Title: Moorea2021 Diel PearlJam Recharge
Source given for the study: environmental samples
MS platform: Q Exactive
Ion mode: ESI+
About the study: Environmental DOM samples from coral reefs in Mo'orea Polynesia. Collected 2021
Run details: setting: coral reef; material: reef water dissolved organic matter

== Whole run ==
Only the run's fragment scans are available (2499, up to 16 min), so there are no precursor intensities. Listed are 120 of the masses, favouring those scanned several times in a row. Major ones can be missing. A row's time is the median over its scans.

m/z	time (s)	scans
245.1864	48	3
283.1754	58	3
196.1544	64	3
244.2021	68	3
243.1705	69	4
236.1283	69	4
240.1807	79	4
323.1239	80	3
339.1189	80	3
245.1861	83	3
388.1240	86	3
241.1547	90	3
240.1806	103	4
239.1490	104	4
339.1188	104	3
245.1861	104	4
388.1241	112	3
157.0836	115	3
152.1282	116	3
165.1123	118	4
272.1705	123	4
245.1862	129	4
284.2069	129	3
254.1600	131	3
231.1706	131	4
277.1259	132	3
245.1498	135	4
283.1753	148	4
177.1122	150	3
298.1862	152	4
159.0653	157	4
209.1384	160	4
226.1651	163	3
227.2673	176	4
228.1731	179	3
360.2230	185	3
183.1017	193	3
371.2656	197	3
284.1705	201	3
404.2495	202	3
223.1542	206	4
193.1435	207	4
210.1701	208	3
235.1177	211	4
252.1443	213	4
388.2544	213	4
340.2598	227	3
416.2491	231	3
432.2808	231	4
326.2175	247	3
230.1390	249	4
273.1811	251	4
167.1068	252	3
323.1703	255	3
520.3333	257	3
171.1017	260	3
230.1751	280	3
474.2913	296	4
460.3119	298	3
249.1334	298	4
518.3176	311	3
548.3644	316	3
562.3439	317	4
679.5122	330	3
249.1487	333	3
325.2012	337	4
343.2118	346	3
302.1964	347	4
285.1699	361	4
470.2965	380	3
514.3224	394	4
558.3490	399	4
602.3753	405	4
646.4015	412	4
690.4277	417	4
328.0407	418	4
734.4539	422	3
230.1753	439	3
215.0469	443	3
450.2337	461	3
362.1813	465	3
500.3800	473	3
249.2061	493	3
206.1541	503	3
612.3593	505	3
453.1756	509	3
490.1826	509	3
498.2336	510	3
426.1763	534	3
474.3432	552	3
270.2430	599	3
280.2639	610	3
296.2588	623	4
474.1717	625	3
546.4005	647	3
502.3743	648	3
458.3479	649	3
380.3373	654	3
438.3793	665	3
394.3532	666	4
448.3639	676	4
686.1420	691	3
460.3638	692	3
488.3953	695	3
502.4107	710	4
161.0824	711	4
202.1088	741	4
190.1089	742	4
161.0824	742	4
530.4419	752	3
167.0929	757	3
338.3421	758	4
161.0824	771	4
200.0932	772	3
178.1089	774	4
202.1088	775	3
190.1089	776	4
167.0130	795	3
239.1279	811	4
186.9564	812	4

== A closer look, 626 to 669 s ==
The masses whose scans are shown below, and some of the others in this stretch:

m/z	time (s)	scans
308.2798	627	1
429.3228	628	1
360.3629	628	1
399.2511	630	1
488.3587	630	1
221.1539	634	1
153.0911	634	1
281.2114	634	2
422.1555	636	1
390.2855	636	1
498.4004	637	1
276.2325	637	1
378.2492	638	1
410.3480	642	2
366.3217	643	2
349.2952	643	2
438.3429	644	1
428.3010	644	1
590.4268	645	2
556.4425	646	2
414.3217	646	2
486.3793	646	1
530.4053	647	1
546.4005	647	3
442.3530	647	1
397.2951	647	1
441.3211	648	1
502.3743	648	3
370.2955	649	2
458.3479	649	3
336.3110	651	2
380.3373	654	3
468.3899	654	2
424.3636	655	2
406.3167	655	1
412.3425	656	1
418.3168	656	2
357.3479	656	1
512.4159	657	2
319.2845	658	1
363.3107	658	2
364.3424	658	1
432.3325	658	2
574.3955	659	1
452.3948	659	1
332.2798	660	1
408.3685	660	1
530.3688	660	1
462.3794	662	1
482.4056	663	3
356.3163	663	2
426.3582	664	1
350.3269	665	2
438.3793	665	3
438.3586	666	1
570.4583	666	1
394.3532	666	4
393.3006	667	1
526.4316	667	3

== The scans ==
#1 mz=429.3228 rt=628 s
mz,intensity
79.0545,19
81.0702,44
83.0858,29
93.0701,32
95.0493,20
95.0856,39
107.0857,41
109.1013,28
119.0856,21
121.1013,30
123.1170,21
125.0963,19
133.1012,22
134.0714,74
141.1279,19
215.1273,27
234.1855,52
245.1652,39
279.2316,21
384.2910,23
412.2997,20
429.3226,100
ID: Best ion formula, uncertain: C25H41N4O2+.
Annotated peaks: 429.3226 = C25H41N4O2+ (precursor); 279.2316 = C18H31O2+; 245.1652 = C15H21N2O+; 234.1855 = C15H24NO+; 141.1279 = C9H17O+; 134.0714 = C7H8N3+; 133.1012 = C10H13+; 125.0963 = C8H13O+; 123.1170 = C9H15+; 121.1013 = C9H13+; 119.0856 = C9H11+; 109.1013 = C8H13+; 107.0857 = C8H11+; 95.0856 = C7H11+; 95.0493 = C6H7O+; 93.0701 = C7H9+; 83.0858 = C6H11+; 81.0702 = C6H9+; 79.0545 = C6H7+

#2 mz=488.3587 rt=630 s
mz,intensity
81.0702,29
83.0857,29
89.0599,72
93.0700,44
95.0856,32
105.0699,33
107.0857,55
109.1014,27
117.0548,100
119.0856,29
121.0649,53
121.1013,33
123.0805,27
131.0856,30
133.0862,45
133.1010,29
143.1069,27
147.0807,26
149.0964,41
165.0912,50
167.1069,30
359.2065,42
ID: Best ion formula, uncertain: C26H50NO7+.
Annotated peaks: 359.2065 = C18H31O7+; 167.1069 = C10H15O2+; 165.0912 = C10H13O2+; 149.0964 = C10H13O+; 147.0807 = C10H11O+; 143.1069 = C8H15O2+; 133.1010 = C10H13+; 131.0856 = C10H11+; 123.0805 = C8H11O+; 121.1013 = C9H13+; 121.0649 = C8H9O+; 119.0856 = C9H11+; 117.0548 = C5H9O3+; 109.1014 = C8H13+; 107.0857 = C8H11+; 105.0699 = C8H9+; 95.0856 = C7H11+; 93.0700 = C7H9+; 83.0857 = C6H11+; 81.0702 = C6H9+

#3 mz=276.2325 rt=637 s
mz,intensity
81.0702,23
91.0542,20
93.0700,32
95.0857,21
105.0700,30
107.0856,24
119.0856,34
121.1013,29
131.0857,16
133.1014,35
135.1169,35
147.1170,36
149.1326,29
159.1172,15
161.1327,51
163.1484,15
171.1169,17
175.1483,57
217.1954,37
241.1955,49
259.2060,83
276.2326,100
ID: Composition C18H30NO+; not identified further.
Annotated peaks: 276.2326 = C18H30NO+ (precursor); 259.2060 = C18H27O+ (loss of NH3); 241.1955 = C18H25+ (loss of H2O + NH3); 217.1954 = C16H25+ (loss of C2H5NO); 175.1483 = C13H19+; 163.1484 = C12H19+; 161.1327 = C12H17+; 159.1172 = C12H15+; 149.1326 = C11H17+; 147.1170 = C11H15+; 135.1169 = C10H15+; 133.1014 = C10H13+; 131.0857 = C10H11+; 121.1013 = C9H13+; 119.0856 = C9H11+; 107.0856 = C8H11+; 105.0700 = C8H9+; 95.0857 = C7H11+; 93.0700 = C7H9+; 91.0542 = C7H7+; 81.0702 = C6H9+

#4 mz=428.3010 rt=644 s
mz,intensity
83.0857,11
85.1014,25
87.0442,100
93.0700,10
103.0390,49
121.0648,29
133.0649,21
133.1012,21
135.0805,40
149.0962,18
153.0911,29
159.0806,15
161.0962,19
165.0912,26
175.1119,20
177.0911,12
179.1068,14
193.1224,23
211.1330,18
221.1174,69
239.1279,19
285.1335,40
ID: Composition C23H42NO6+; not identified further.
Annotated peaks: 285.1335 = C14H21O6+; 239.1279 = C13H19O4+; 221.1174 = C13H17O3+; 211.1330 = C12H19O3+; 193.1224 = C12H17O2+; 179.1068 = C11H15O2+; 177.0911 = C11H13O2+; 175.1119 = C12H15O+; 165.0912 = C10H13O2+; 161.0962 = C11H13O+; 159.0806 = C11H11O+; 153.0911 = C9H13O2+; 149.0962 = C10H13O+; 135.0805 = C9H11O+; 133.1012 = C10H13+; 133.0649 = C9H9O+; 121.0648 = C8H9O+; 103.0390 = C4H7O3+; 93.0700 = C7H9+; 87.0442 = C4H7O2+; 85.1014 = C6H13+; 83.0857 = C6H11+

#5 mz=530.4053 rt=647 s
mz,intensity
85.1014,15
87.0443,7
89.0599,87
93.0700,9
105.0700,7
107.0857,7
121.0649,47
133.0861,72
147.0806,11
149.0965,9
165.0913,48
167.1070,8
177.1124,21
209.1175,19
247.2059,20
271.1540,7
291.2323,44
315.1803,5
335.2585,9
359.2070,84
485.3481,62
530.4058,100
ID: Likely formula C29H52O7 ([M+NH4]+, ion C29H56NO7+).
Annotated peaks: 530.4058 = C29H56NO7+ (precursor); 485.3481 = C27H49O7+ (loss of C2H7N); 359.2070 = C18H31O7+; 315.1803 = C16H27O6+; 291.2323 = C19H31O2+; 271.1540 = C14H23O5+; 247.2059 = C17H27O+; 209.1175 = C12H17O3+; 167.1070 = C10H15O2+; 165.0913 = C10H13O2+; 149.0965 = C10H13O+; 147.0806 = C10H11O+; 121.0649 = C8H9O+; 107.0857 = C8H11+; 105.0700 = C8H9+; 93.0700 = C7H9+; 87.0443 = C4H7O2+; 85.1014 = C6H13+

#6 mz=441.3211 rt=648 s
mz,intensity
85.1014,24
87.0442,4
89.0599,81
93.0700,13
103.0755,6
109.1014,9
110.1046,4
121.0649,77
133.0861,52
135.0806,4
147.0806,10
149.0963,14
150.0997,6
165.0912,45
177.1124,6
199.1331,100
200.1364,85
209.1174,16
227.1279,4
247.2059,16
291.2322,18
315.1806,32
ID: Likely formula C25H44O6 ([M+H]+, ion C25H45O6+). Class: Benzene and substituted derivatives.
Structure candidates for C25H44O6 [M+H]+, most likely first: CCCCCCC(C)(C)c1ccc(OCCOCCOCCOCCOCCO)cc1: 0.23; CCCCCCCCCc1ccc(OCCOCCOCCOCCOCCO)cc1: 0.22; something else: 0.55
Annotated peaks: 315.1806 = C16H27O6+; 291.2322 = C19H31O2+; 247.2059 = C17H27O+; 227.1279 = C12H19O4+; 209.1174 = C12H17O3+; 199.1331 = C11H19O3+; 165.0912 = C10H13O2+; 149.0963 = C10H13O+; 147.0806 = C10H11O+; 135.0806 = C9H11O+; 121.0649 = C8H9O+; 109.1014 = C8H13+; 103.0755 = C5H11O2+; 93.0700 = C7H9+; 87.0442 = C4H7O2+; 85.1014 = C6H13+

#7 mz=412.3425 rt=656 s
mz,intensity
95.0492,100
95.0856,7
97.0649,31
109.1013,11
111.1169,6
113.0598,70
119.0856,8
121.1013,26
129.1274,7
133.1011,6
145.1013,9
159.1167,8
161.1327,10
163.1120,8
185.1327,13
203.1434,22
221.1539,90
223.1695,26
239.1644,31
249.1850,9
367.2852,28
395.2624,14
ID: Likely formula C24H42O4 ([M+NH4]+, ion C24H46NO4+).
Annotated peaks: 367.2852 = C22H39O4+ (loss of C2H7N); 239.1644 = C14H23O3+; 223.1695 = C14H23O2+; 221.1539 = C14H21O2+; 203.1434 = C14H19O+; 185.1327 = C14H17+; 163.1120 = C11H15O+; 161.1327 = C12H17+; 159.1167 = C12H15+; 145.1013 = C11H13+; 133.1011 = C10H13+; 129.1274 = C8H17O+; 121.1013 = C9H13+; 119.0856 = C9H11+; 113.0598 = C6H9O2+; 111.1169 = C8H15+; 109.1013 = C8H13+; 97.0649 = C6H9O+; 95.0856 = C7H11+; 95.0492 = C6H7O+

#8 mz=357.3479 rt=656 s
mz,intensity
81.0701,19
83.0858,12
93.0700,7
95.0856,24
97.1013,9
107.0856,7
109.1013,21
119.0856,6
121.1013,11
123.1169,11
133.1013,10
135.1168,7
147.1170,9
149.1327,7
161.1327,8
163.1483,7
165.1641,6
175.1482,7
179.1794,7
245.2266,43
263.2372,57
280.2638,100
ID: Fragments with one fitting formula: 165.1641 C12H21+, 149.1327 C11H17+, 147.1170 C11H15+, 135.1168 C10H15+, 133.1013 C10H13+, 123.1169 C9H15+, 121.1013 C9H13+, 119.0856 C9H11+, 109.1013 C8H13+, 107.0856 C8H11+, 97.1013 C7H13+, 95.0856 C7H11+, 93.0700 C7H9+, 83.0858 C6H11+, 81.0701 C6H9+. Tentative formulas, best first: C21H45N2O2+, score 0.44. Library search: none.

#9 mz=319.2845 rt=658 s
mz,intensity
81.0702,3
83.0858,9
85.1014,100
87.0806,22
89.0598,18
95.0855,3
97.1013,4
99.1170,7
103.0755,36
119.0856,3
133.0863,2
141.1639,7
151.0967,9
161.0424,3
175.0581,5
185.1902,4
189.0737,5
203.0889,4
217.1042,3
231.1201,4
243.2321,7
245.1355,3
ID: Tentatively Triethylene Glycol Monododecyl Ether, CCCCCCCCCCCCOCCOCCOCCO or a related isomer (C18H38O4, [M+H]+). Class: Organooxygen compounds.
Annotated peaks: 243.2321 = C15H31O2+ (loss of C3H8O2); 185.1902 = C12H25O+; 151.0967 = C6H15O4+; 141.1639 = C10H21+; 103.0755 = C5H11O2+; 99.1170 = C7H15+; 87.0806 = C5H11O+; 85.1014 = C6H13+; 83.0858 = C6H11+

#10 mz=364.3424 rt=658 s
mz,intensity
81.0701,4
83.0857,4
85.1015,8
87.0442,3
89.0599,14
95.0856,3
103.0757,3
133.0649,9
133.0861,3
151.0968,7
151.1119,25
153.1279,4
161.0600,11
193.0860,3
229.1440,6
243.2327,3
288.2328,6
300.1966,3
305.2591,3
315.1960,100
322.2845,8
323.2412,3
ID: Composition C20H46NO4+; not identified further. This scan alone may not settle the call. Some main peaks are unassigned, so the spectrum may be mixed.

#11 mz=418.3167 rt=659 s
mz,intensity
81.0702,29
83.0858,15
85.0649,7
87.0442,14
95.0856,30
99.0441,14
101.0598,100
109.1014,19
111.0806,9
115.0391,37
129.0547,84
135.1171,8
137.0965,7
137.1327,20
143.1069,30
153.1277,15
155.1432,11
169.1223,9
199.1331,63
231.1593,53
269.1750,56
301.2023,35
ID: Best ion formula, uncertain: C22H44NO6+.
Annotated peaks: 301.2023 = C16H29O5+; 231.1593 = C12H23O4+; 199.1331 = C11H19O3+; 169.1223 = C10H17O2+; 155.1432 = C10H19O+; 153.1277 = C10H17O+; 143.1069 = C8H15O2+; 137.1327 = C10H17+; 137.0965 = C9H13O+; 135.1171 = C10H15+; 129.0547 = C6H9O3+; 115.0391 = C5H7O3+; 111.0806 = C7H11O+; 109.1014 = C8H13+; 101.0598 = C5H9O2+; 99.0441 = C5H7O2+; 95.0856 = C7H11+; 87.0442 = C4H7O2+; 85.0649 = C5H9O+; 83.0858 = C6H11+; 81.0702 = C6H9+

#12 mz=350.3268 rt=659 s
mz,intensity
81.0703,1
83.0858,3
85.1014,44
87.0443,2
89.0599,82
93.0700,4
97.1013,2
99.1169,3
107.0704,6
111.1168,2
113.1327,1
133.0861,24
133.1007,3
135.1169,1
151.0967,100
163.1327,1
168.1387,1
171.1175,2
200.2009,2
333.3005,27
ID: Tentatively 2-[2-(2-tridecoxyethoxy)ethoxy]ethanol, CCCCCCCCCCCCCOCCOCCOCCO or a related isomer (C19H40O4, [M+NH4]+). Class: Organooxygen compounds.
Annotated peaks: 333.3005 = C19H41O4+ (loss of NH3); 151.0967 = C6H15O4+; 107.0704 = C4H11O3+; 85.1014 = C6H13+

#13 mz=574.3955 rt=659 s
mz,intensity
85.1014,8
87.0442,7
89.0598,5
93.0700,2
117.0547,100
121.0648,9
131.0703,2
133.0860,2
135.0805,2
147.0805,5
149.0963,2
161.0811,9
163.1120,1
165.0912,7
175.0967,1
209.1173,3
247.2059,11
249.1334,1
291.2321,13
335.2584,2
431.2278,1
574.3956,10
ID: Tentatively CCCCCCCCCc1ccc(OCCOCCOCCOCCOCCOCCOCC(=O)OC)cc1 or a related isomer (C30H52O9, [M+NH4]+). Class: Phenol ethers.
Structure candidates for C30H52O9 [M+NH4]+, most likely first: CCCCCCCCCc1ccc(OCCOCCOCCOCCOCCOCCOCC(=O)OC)cc1: 0.41; CCCCCCCCCc1ccc(OCCOCCOCCOCCOCCOCCOCCC(=O)O)cc1: 0.19; something else: 0.40
Annotated peaks: 574.3956 = C30H56NO9+ (precursor); 291.2321 = C19H31O2+; 247.2059 = C17H27O+; 165.0912 = C10H13O2+; 161.0811 = C7H13O4+; 147.0805 = C10H11O+; 121.0648 = C8H9O+; 117.0547 = C5H9O3+; 89.0598 = C4H9O2+; 87.0442 = C4H7O2+; 85.1014 = C6H13+

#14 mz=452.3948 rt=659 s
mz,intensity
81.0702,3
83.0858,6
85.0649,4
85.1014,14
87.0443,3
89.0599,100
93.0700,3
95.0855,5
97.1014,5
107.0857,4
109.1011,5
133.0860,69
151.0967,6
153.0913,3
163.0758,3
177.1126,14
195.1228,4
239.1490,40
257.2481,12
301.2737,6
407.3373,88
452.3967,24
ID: Tentatively CCCCCCCCCCCCCCOCCOCCOCCOCCOCCO or a related isomer (C24H50O6, [M+NH4]+).
Structure candidates for C24H50O6 [M+NH4]+, most likely first: CCCCCCCCCCCCCCOCCOCCOCCOCCOCCO: 0.27; something else: 0.73
Annotated peaks: 452.3967 = C24H54NO6+ (precursor); 407.3373 = C22H47O6+ (loss of C2H7N); 239.1490 = C10H23O6+; 151.0967 = C6H15O4+; 109.1011 = C8H13+; 97.1014 = C7H13+; 95.0855 = C7H11+; 85.1014 = C6H13+; 83.0858 = C6H11+

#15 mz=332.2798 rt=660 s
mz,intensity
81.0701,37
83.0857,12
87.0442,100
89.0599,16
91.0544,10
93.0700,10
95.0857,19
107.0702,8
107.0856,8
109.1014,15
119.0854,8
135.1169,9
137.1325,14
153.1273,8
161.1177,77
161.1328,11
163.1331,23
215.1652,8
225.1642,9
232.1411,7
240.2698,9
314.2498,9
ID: Best ion formula, uncertain: C18H38NO4+.
Annotated peaks: 240.2698 = C16H34N+ (loss of C2H4O4); 215.1652 = C12H23O3+; 163.1331 = C8H19O3+; 161.1328 = C12H17+; 161.1177 = C8H17O3+; 153.1273 = C10H17O+; 137.1325 = C10H17+; 135.1169 = C10H15+; 119.0854 = C9H11+; 109.1014 = C8H13+; 107.0856 = C8H11+; 107.0702 = C4H11O3+; 95.0857 = C7H11+; 93.0700 = C7H9+; 91.0544 = C7H7+; 87.0442 = C4H7O2+; 83.0857 = C6H11+; 81.0701 = C6H9+

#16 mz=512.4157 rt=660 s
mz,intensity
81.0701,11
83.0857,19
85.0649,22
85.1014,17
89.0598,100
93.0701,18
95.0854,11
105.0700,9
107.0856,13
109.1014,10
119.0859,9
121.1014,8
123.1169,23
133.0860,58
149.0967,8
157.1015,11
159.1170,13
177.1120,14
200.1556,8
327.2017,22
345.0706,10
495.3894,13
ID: Best ion formula, uncertain: C26H58NO8+.
Structure candidates for C26H54O8 [M+NH4]+, most likely first: Dodecylheptaglycol, CCCCCCCCCCCCOCCOCCOCCOCCOCCOCCOCCO: 0.19; something else: 0.81
Annotated peaks: 495.3894 = C26H55O8+ (loss of NH3); 327.2017 = C14H31O8+; 177.1120 = C8H17O4+; 159.1170 = C12H15+; 157.1015 = C12H13+; 149.0967 = C10H13O+; 133.0860 = C6H13O3+; 123.1169 = C9H15+; 121.1014 = C9H13+; 119.0859 = C9H11+; 109.1014 = C8H13+; 107.0856 = C8H11+; 105.0700 = C8H9+; 95.0854 = C7H11+; 93.0701 = C7H9+; 89.0598 = C4H9O2+; 85.1014 = C6H13+; 85.0649 = C5H9O+; 83.0857 = C6H11+; 81.0701 = C6H9+

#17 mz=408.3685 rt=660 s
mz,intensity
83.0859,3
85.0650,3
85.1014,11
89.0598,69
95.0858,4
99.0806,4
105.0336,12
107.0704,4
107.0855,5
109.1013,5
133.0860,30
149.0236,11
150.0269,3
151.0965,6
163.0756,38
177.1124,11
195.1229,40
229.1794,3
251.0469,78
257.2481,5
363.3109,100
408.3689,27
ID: Likely formula C22H46O5 ([M+NH4]+, ion C22H50NO5+).
Structure candidates for C22H46O5 [M+NH4]+, most likely first: 2-[2-[2-(2-tetradecoxyethoxy)ethoxy]ethoxy]ethanol, CCCCCCCCCCCCCCOCCOCCOCCOCCO: 0.29; something else: 0.71
Annotated peaks: 408.3689 = C22H50NO5+ (precursor); 363.3109 = C20H43O5+ (loss of C2H7N); 195.1229 = C8H19O5+; 151.0965 = C6H15O4+; 109.1013 = C8H13+; 107.0855 = C8H11+; 107.0704 = C4H11O3+; 99.0806 = C6H11O+; 95.0858 = C7H11+; 85.1014 = C6H13+

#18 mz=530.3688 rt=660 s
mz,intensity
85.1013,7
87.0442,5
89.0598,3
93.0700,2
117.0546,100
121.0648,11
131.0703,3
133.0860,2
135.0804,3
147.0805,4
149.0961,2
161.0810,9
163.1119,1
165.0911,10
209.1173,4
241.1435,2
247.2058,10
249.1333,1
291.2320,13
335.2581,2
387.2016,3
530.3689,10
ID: Tentatively CCCCCCCCCc1ccc(OCCOCCOCCOCCOCCOCC(=O)OC)cc1 or a related isomer (C28H48O8, [M+NH4]+).
Structure candidates for C28H48O8 [M+NH4]+, most likely first: CCCCCCCCCc1ccc(OCCOCCOCCOCCOCCOCC(=O)OC)cc1: 0.27; CCCCCCC(C)(C)c1ccc(OCCOCCOCCOCCOCCOCC(=O)OC)cc1 (in silico): 0.09; something else: 0.64
Annotated peaks: 530.3689 = C28H52NO8+ (precursor); 291.2320 = C19H31O2+; 247.2058 = C17H27O+; 165.0911 = C10H13O2+; 161.0810 = C7H13O4+; 147.0805 = C10H11O+; 121.0648 = C8H9O+; 117.0546 = C5H9O3+; 87.0442 = C4H7O2+; 85.1013 = C6H13+

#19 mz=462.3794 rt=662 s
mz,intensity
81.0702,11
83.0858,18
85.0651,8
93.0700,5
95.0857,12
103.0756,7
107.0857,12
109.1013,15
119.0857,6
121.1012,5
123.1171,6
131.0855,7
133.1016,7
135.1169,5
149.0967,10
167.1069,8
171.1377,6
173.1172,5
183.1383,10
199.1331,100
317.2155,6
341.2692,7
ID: Tentative formulas, best first: C25H52NO6+, score 0.80. Top candidate: [M+NH4]+ of C25H48O6. Under C25H52NO6+: assigned ions: 199.1331 C11H19O3+, 183.1383 C11H19O2+, 173.1172 C9H17O3+, 171.1377 C10H19O2+, 167.1069 C10H15O2+, 149.0967 C10H13O+, 135.1169 C10H15+, 133.1016 C10H13+, 131.0855 C10H11+, 123.1171 C9H15+, 121.1012 C9H13+, 119.0857 C9H11+, 109.1013 C8H13+, 107.0857 C8H11+, 103.0756 C5H11O2+, 95.0857 C7H11+, 93.0700 C7H9+, 85.0651 C5H9O+, 83.0858 C6H11+, 81.0702 C6H9+. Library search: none.

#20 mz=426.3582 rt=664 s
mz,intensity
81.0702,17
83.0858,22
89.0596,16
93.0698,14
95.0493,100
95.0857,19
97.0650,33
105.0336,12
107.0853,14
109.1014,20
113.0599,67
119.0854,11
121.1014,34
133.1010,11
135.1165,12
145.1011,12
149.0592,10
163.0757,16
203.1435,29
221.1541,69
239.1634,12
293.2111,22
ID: Composition C25H48NO4+; not identified further.
Annotated peaks: 221.1541 = C14H21O2+; 203.1435 = C14H19O+; 163.0757 = C10H11O2+; 149.0592 = C9H9O2+; 145.1011 = C11H13+; 135.1165 = C10H15+; 133.1010 = C10H13+; 121.1014 = C9H13+; 119.0854 = C9H11+; 113.0599 = C6H9O2+; 109.1014 = C8H13+; 107.0853 = C8H11+; 105.0336 = C7H5O+; 97.0650 = C6H9O+; 95.0857 = C7H11+; 95.0493 = C6H7O+; 93.0698 = C7H9+; 83.0858 = C6H11+; 81.0702 = C6H9+

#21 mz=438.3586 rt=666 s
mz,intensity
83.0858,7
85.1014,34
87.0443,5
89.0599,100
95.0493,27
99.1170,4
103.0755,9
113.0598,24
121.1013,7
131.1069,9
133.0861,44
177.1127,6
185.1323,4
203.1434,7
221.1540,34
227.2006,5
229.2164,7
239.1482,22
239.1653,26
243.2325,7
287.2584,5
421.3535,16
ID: Best ion formula, uncertain: C26H48NO4+. Another ion of the same compound would help confirm this.
Annotated peaks: 287.2584 = C17H35O3+; 243.2325 = C15H31O2+; 239.1653 = C14H23O3+; 229.2164 = C14H29O2+; 227.2006 = C14H27O2+; 221.1540 = C14H21O2+; 203.1434 = C14H19O+; 185.1323 = C14H17+; 131.1069 = C7H15O2+; 121.1013 = C9H13+; 113.0598 = C6H9O2+; 103.0755 = C5H11O2+; 99.1170 = C7H15+; 95.0493 = C6H7O+; 87.0443 = C4H7O2+; 85.1014 = C6H13+; 83.0858 = C6H11+

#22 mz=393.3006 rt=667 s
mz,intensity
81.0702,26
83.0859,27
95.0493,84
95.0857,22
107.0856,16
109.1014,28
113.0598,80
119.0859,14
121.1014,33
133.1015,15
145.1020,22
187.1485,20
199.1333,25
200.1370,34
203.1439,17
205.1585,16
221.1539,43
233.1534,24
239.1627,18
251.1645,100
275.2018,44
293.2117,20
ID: Likely formula C24H40O4 ([M+H]+, ion C24H41O4+).
Annotated peaks: 293.2117 = C18H29O3+; 275.2018 = C18H27O2+; 251.1645 = C15H23O3+; 233.1534 = C15H21O2+; 221.1539 = C14H21O2+; 205.1585 = C14H21O+; 203.1439 = C14H19O+; 199.1333 = C11H19O3+; 187.1485 = C14H19+; 145.1020 = C11H13+; 133.1015 = C10H13+; 121.1014 = C9H13+; 119.0859 = C9H11+; 113.0598 = C6H9O2+; 109.1014 = C8H13+; 107.0856 = C8H11+; 95.0857 = C7H11+; 95.0493 = C6H7O+; 83.0859 = C6H11+; 81.0702 = C6H9+

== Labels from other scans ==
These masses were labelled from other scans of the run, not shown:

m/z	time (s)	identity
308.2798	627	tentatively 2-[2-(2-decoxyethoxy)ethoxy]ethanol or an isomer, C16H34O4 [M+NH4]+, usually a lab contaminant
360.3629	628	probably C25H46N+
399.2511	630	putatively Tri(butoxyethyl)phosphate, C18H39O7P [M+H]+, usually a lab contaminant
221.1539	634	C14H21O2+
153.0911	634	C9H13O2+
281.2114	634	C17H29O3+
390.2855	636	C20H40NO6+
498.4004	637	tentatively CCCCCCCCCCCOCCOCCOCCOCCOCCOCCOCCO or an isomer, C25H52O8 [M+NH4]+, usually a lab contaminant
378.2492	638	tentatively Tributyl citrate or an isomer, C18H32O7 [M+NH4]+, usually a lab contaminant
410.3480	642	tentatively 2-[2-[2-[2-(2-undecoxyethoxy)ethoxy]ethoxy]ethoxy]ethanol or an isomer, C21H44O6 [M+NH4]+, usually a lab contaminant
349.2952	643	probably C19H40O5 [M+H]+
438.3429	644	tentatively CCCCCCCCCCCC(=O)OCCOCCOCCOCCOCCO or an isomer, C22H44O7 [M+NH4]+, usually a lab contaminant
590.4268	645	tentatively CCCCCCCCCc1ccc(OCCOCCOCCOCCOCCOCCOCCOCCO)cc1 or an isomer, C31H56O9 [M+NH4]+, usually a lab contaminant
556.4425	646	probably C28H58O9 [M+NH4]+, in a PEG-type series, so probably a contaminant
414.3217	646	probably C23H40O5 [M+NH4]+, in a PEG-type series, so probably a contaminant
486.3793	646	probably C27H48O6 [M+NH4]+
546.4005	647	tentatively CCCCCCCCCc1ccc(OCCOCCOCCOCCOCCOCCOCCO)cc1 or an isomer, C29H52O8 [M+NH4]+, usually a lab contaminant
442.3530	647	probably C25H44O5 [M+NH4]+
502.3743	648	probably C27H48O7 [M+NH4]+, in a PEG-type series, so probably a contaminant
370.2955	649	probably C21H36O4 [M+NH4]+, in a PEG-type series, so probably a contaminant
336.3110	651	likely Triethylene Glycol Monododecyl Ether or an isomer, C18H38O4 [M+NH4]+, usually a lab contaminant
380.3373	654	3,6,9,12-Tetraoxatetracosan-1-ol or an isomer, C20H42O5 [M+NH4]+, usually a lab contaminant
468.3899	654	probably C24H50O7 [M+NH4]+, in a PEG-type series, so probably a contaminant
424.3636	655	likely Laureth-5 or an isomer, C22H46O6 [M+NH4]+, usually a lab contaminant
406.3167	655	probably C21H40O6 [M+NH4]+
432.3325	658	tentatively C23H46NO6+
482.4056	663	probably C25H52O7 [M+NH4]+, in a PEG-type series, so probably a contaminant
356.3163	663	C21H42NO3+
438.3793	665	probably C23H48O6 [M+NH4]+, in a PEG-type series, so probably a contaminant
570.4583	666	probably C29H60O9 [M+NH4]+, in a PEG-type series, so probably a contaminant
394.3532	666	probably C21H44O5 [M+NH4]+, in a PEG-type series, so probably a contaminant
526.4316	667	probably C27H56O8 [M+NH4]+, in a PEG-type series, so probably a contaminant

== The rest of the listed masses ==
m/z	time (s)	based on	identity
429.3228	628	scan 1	tentatively C25H41N4O2+
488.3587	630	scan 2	tentatively C26H50NO7+, in a PEG-type series, so probably a contaminant
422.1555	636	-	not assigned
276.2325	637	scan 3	C18H30NO+
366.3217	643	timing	probably [M+NH4]+ of the molecule that gives 349.2952 (C19H40O5)
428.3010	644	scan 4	C23H42NO6+
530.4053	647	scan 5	probably C29H52O7 [M+NH4]+
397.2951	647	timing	probably [M+H]+ of the molecule that gives 414.3217 (C23H40O5), in a PEG-type series, so probably a contaminant
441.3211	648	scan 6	probably C25H44O6 [M+H]+
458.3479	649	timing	probably [M+NH4]+ of the molecule that gives 441.3211 (C25H44O6)
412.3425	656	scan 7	probably C24H42O4 [M+NH4]+
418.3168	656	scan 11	tentatively C22H44NO6+
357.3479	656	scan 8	not assigned
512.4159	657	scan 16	tentatively C26H58NO8+, in a PEG-type series, so probably a contaminant
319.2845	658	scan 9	tentatively Triethylene Glycol Monododecyl Ether or an isomer, C18H38O4 [M+H]+, usually a lab contaminant
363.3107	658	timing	probably [M+H]+ of the molecule that gives 380.3373 (3,6,9,12-Tetraoxatetracosan-1-ol or an isomer), usually a lab contaminant
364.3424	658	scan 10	probably C20H46NO4+ (the spectrum may be mixed), in a PEG-type series, so probably a contaminant
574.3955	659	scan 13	tentatively CCCCCCCCCc1ccc(OCCOCCOCCOCCOCCOCCOCC(=O)OC)cc1 or an isomer, C30H52O9 [M+NH4]+, usually a lab contaminant
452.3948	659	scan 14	tentatively CCCCCCCCCCCCCCOCCOCCOCCOCCOCCO or an isomer, C24H50O6 [M+NH4]+, usually a lab contaminant
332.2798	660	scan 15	tentatively C18H38NO4+
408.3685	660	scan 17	probably C22H46O5 [M+NH4]+, in a PEG-type series, so probably a contaminant
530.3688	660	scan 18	tentatively CCCCCCCCCc1ccc(OCCOCCOCCOCCOCCOCC(=O)OC)cc1 or an isomer, C28H48O8 [M+NH4]+, usually a lab contaminant
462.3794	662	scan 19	not assigned
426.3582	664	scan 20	C25H48NO4+
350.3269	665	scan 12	tentatively 2-[2-(2-tridecoxyethoxy)ethoxy]ethanol or an isomer, C19H40O4 [M+NH4]+, usually a lab contaminant
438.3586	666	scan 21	tentatively C26H48NO4+
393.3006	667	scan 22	probably C24H40O4 [M+H]+

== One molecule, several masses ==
- At 643 s, 2 masses probably come from one molecule, C19H40O5: 349.2952 [M+H]+ and 366.3217 [M+NH4]+.
- At 646 s, 2 masses probably come from one molecule, C23H40O5, in a PEG-type series, so probably a contaminant: 414.3217 [M+NH4]+ and 397.2951 [M+H]+.
- At 648 s, 2 masses probably come from one molecule, C25H44O6: 441.3211 [M+H]+ and 458.3479 [M+NH4]+.
- At 654 s, 2 masses probably come from one molecule, 3,6,9,12-Tetraoxatetracosan-1-ol or an isomer (C20H42O5), usually a lab contaminant: 380.3373 [M+NH4]+ and 363.3107 [M+H]+.